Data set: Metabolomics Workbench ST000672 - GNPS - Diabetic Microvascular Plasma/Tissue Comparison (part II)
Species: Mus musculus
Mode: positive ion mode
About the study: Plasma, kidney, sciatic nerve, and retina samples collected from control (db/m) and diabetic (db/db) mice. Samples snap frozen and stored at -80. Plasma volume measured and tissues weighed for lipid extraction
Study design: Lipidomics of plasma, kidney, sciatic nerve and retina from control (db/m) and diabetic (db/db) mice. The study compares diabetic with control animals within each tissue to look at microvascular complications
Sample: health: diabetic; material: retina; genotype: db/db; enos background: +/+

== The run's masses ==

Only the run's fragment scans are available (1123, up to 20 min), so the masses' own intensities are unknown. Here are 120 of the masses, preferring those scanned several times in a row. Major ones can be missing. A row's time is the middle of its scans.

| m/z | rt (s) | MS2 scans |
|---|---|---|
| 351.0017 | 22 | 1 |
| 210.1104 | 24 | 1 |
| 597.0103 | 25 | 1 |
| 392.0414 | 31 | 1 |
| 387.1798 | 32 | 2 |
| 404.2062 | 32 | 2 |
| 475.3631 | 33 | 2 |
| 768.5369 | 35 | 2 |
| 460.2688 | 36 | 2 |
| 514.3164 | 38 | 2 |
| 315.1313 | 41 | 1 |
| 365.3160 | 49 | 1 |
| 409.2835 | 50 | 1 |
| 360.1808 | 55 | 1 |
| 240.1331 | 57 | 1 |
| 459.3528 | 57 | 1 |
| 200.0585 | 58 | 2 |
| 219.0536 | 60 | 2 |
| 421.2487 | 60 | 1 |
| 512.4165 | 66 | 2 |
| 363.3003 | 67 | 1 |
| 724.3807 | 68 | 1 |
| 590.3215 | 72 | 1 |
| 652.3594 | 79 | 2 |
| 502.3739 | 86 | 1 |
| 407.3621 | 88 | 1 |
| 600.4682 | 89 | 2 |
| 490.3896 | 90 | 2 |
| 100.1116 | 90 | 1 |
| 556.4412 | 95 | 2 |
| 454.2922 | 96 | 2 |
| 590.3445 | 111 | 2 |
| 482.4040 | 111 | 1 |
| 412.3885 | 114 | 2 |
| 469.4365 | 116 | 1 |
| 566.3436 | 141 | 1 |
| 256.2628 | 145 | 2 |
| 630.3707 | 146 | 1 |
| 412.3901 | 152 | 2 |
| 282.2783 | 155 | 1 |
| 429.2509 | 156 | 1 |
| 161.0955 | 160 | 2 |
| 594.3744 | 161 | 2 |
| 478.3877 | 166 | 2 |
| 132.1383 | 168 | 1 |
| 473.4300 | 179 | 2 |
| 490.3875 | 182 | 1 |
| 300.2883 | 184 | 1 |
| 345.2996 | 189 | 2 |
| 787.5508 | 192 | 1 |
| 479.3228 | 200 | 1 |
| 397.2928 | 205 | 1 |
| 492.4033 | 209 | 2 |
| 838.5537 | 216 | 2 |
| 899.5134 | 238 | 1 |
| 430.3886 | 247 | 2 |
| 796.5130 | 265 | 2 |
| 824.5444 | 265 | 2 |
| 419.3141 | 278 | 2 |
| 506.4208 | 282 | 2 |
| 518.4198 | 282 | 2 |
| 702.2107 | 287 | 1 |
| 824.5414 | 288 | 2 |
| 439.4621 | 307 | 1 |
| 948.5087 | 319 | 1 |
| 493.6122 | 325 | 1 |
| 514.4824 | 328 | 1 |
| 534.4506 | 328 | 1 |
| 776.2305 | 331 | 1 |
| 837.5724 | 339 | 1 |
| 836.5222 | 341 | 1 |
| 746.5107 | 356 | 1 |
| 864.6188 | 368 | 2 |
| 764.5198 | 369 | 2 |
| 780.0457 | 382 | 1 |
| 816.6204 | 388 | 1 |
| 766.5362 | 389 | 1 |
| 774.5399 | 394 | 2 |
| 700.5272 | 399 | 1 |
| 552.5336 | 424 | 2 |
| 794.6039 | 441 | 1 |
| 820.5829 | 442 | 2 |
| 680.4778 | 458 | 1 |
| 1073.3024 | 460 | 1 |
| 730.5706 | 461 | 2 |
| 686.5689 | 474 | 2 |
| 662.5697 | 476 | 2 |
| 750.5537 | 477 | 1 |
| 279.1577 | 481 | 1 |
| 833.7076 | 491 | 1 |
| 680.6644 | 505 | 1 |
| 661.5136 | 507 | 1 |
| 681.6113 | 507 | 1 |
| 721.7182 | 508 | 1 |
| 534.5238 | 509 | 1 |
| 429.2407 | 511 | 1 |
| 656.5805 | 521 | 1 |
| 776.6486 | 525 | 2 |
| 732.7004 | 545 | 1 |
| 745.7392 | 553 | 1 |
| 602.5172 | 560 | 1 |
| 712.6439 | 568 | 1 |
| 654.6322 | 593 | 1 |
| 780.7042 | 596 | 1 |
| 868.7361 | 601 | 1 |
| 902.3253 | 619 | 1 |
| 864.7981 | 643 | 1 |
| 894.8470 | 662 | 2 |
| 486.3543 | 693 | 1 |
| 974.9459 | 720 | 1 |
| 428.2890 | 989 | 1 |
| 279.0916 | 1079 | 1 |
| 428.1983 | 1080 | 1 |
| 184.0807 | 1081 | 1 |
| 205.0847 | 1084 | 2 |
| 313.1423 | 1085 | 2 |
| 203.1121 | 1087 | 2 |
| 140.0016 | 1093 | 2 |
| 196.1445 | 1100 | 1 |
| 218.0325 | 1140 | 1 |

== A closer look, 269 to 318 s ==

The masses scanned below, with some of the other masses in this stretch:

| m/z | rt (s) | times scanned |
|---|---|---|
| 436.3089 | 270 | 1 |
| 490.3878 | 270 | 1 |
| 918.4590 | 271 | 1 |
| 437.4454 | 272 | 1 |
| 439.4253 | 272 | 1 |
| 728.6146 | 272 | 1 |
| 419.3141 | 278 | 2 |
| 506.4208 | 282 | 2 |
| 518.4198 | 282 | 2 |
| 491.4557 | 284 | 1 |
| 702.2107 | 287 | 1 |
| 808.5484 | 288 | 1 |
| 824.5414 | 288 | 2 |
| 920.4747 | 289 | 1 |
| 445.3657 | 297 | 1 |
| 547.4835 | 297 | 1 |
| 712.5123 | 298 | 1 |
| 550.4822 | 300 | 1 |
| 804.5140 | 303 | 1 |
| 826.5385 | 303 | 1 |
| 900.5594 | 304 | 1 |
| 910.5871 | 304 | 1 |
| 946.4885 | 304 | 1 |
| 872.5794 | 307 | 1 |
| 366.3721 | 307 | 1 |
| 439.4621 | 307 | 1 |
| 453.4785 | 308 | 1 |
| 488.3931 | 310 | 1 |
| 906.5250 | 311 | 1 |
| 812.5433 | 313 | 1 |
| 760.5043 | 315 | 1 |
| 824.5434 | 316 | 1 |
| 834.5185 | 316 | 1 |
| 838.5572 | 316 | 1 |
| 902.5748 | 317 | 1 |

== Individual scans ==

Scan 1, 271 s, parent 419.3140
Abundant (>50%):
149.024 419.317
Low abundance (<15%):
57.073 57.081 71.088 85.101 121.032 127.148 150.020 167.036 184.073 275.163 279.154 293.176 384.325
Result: Likely Diisononyl phthalate, CC(C)CCCCCCOC(=O)c1ccccc1C(=O)OCCCCCCC(C)C or a close isomer (C26H42O4, [M+H]+). Likely class: Benzene and substituted derivatives.
Peaks:
- 85.101 C6H13+
- 127.148 C9H19+
- 149.024 C8H5O3+
- 275.163 C17H23O3+
- 293.176 C17H25O4+
- 419.317 C26H43O4+ (precursor)

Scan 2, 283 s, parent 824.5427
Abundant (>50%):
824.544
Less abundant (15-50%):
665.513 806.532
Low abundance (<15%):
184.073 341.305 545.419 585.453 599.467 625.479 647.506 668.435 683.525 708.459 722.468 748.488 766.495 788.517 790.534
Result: Ion formula probably C45H79NO10P+. Likely class: Glycerophospholipids.
Peaks:
- 184.073 C5H15NO4P+
- 341.305 C21H41O3+
- 545.419 C34H57O5+
- 683.525 C43H71O6+
- 708.459 C39H67NO8P+
- 748.488 C42H71NO8P+ loss of C3H8O2
- 788.517 C45H75NO8P+ loss of 2 H2O
- 806.532 C45H77NO9P+ loss of H2O
- 824.544 C45H79NO10P+ (precursor)

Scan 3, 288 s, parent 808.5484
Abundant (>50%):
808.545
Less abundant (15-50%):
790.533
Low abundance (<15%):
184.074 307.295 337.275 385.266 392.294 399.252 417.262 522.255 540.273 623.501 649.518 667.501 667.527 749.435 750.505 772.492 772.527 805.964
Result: Neutral losses: 2 H2O to 772.527, C2H8NO4P to 667.527.

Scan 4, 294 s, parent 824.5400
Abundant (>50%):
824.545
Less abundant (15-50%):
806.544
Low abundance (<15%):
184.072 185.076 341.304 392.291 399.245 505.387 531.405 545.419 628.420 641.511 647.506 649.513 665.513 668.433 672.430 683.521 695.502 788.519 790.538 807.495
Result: Ion formula probably C45H79NO10P+. A better scan would help confirm this.
Peaks:
- 341.304 C21H41O3+
- 505.387 C31H53O5+
- 545.419 C34H57O5+
- 695.502 C40H72O7P+
- 788.519 C45H75NO8P+ loss of 2 H2O
- 824.545 C45H79NO10P+ (precursor)

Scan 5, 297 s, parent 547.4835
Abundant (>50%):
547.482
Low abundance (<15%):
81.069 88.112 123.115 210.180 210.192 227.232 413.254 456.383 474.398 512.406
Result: Small ions: 88.112 C5H14N+, 81.069 C6H9+.

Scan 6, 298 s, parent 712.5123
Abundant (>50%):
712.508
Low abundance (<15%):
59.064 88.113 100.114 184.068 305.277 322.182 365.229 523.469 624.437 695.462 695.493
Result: Level 4: C36H75NO10P+.
Peaks:
- 88.113 C5H14N+
- 523.469 C33H63O4+
- 624.437 C35H63NO6P+
- 712.508 C36H75NO10P+ (precursor)

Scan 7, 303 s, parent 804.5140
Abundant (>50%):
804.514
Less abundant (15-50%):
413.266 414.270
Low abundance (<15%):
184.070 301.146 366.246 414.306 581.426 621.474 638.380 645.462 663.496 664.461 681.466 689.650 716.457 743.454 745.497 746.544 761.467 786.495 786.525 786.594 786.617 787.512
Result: Ion formula probably C43H76NNaO9P+.
Peaks:
- 716.457 C39H68NNaO7P+ loss of C4H8O2
- 804.514 C43H76NNaO9P+ (precursor)

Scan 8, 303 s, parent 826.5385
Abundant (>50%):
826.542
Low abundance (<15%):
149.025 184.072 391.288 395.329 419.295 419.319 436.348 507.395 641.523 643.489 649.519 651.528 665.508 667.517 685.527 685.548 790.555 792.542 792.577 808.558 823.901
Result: Level 3: PC 40:10 | C48H76NO8P | [M+H]+.
Peaks:
- 184.072 C5H15NO4P+
- 391.288 C27H37NO+•
- 419.295 C29H39O2+
- 826.542 C48H77NO8P+ (precursor)

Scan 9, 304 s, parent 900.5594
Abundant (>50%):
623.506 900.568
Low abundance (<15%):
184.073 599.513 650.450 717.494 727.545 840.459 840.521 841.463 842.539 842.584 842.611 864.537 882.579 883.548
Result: Level 4: C47H83NO13P+.
Peaks:
- 184.073 C5H15NO4P+
- 599.513 C36H72O4P+
- 864.537 C47H79NO11P+ loss of 2 H2O
- 900.568 C47H83NO13P+ (precursor)

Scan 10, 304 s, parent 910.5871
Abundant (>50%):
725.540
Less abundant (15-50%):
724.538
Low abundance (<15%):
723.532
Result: Ion formula probably C51H86NNaO9P+.

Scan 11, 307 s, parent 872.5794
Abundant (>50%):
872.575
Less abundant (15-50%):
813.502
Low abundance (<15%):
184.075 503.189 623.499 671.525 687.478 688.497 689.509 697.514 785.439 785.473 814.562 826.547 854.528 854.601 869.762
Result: Likely the lipid PC 40:6;O (C48H84NO9P, [M+Na]+).
Peaks:
- 813.502 C45H75NaO9P+ loss of C3H9N
- 872.575 C48H84NNaO9P+ (precursor)

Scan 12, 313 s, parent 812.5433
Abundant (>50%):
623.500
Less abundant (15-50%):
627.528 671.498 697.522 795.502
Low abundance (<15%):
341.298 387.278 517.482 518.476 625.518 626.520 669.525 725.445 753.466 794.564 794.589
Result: Composition C44H79NO10P+; not identified further.
Peaks:
- 671.498 C38H72O7P+

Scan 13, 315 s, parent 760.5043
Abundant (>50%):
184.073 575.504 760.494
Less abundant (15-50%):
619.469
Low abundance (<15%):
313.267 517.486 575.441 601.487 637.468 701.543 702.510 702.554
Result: [M+H]+ of PS 34:2, C40H74NO10P.
Peaks:
- 184.073 C5H15NO4P+
- 575.504 C37H67O4+
- 619.469 C34H68O7P+

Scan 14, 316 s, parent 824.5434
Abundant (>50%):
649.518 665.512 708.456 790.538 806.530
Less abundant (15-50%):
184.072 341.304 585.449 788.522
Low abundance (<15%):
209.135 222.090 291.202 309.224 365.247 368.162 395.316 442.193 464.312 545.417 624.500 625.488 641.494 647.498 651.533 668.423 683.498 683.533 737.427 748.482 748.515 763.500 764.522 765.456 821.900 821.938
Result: A weak lead: PE 40:6;O2, C45H78NO10P, [M+H]+.
Peaks:
- 184.072 C5H15NO4P+
- 341.304 C21H41O3+
- 545.417 C34H57O5+
- 708.456 C39H67NO8P+
- 788.522 C45H75NO8P+ loss of 2 H2O
- 806.530 C45H77NO9P+ loss of H2O

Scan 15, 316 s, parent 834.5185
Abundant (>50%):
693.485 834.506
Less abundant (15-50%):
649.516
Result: Likely the lipid PS 38:4 (C44H78NO10P, [M+Na]+). This ion alone may not settle the call.

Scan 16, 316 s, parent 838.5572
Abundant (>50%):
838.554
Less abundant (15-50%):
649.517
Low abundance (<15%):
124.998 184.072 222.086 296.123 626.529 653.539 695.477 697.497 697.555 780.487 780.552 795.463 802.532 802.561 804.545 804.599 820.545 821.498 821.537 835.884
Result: Composition C46H81NO10P+; not identified further. Likely class: Glycerophospholipids. A better scan would help confirm this.
Peaks:
- 780.552 C44H79NO8P+ loss of C2H2O2
- 802.532 C46H77NO8P+ loss of 2 H2O
- 820.545 C46H79NO9P+ loss of H2O
- 821.537 C46H78O10P+ loss of NH3
- 838.554 C46H81NO10P+ (precursor)

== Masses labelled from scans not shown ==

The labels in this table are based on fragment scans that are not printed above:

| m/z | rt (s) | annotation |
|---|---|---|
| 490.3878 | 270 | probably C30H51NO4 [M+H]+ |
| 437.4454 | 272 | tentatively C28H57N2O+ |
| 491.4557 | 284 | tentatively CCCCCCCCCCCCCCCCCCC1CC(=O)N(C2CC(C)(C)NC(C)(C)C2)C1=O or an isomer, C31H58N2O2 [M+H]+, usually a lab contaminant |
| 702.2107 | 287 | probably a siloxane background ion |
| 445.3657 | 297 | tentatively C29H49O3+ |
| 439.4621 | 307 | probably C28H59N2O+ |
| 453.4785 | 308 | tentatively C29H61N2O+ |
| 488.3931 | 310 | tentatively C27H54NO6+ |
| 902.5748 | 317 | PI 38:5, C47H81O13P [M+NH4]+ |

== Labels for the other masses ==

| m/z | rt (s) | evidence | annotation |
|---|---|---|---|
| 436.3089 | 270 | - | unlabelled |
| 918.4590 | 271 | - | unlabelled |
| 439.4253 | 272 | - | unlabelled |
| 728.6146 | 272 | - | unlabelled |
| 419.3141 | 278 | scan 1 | likely Diisononyl phthalate or an isomer, C26H42O4 [M+H]+, usually a lab contaminant |
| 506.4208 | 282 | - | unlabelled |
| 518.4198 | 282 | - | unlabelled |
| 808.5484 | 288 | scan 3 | unlabelled |
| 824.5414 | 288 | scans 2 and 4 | tentatively C45H79NO10P+ |
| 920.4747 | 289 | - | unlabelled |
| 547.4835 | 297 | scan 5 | unlabelled |
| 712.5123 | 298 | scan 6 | C36H75NO10P+ |
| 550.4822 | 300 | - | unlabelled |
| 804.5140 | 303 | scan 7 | tentatively C43H76NNaO9P+ |
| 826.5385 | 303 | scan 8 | PC 40:10, C48H76NO8P [M+H]+ |
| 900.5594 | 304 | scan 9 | C47H83NO13P+ |
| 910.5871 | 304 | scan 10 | tentatively C51H86NNaO9P+ |
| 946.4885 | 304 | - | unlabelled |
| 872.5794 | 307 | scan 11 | likely PC 40:6;O, C48H84NO9P [M+Na]+ |
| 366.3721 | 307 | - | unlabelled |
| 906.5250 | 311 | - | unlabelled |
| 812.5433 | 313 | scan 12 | C44H79NO10P+ |
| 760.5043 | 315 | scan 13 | PS 34:2, C40H74NO10P [M+H]+ |
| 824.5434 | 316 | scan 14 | tentatively PE 40:6;O2, C45H78NO10P [M+H]+ |
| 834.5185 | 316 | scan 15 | likely PS 38:4, C44H78NO10P [M+Na]+ |
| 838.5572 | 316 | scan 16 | probably C46H81NO10P+ |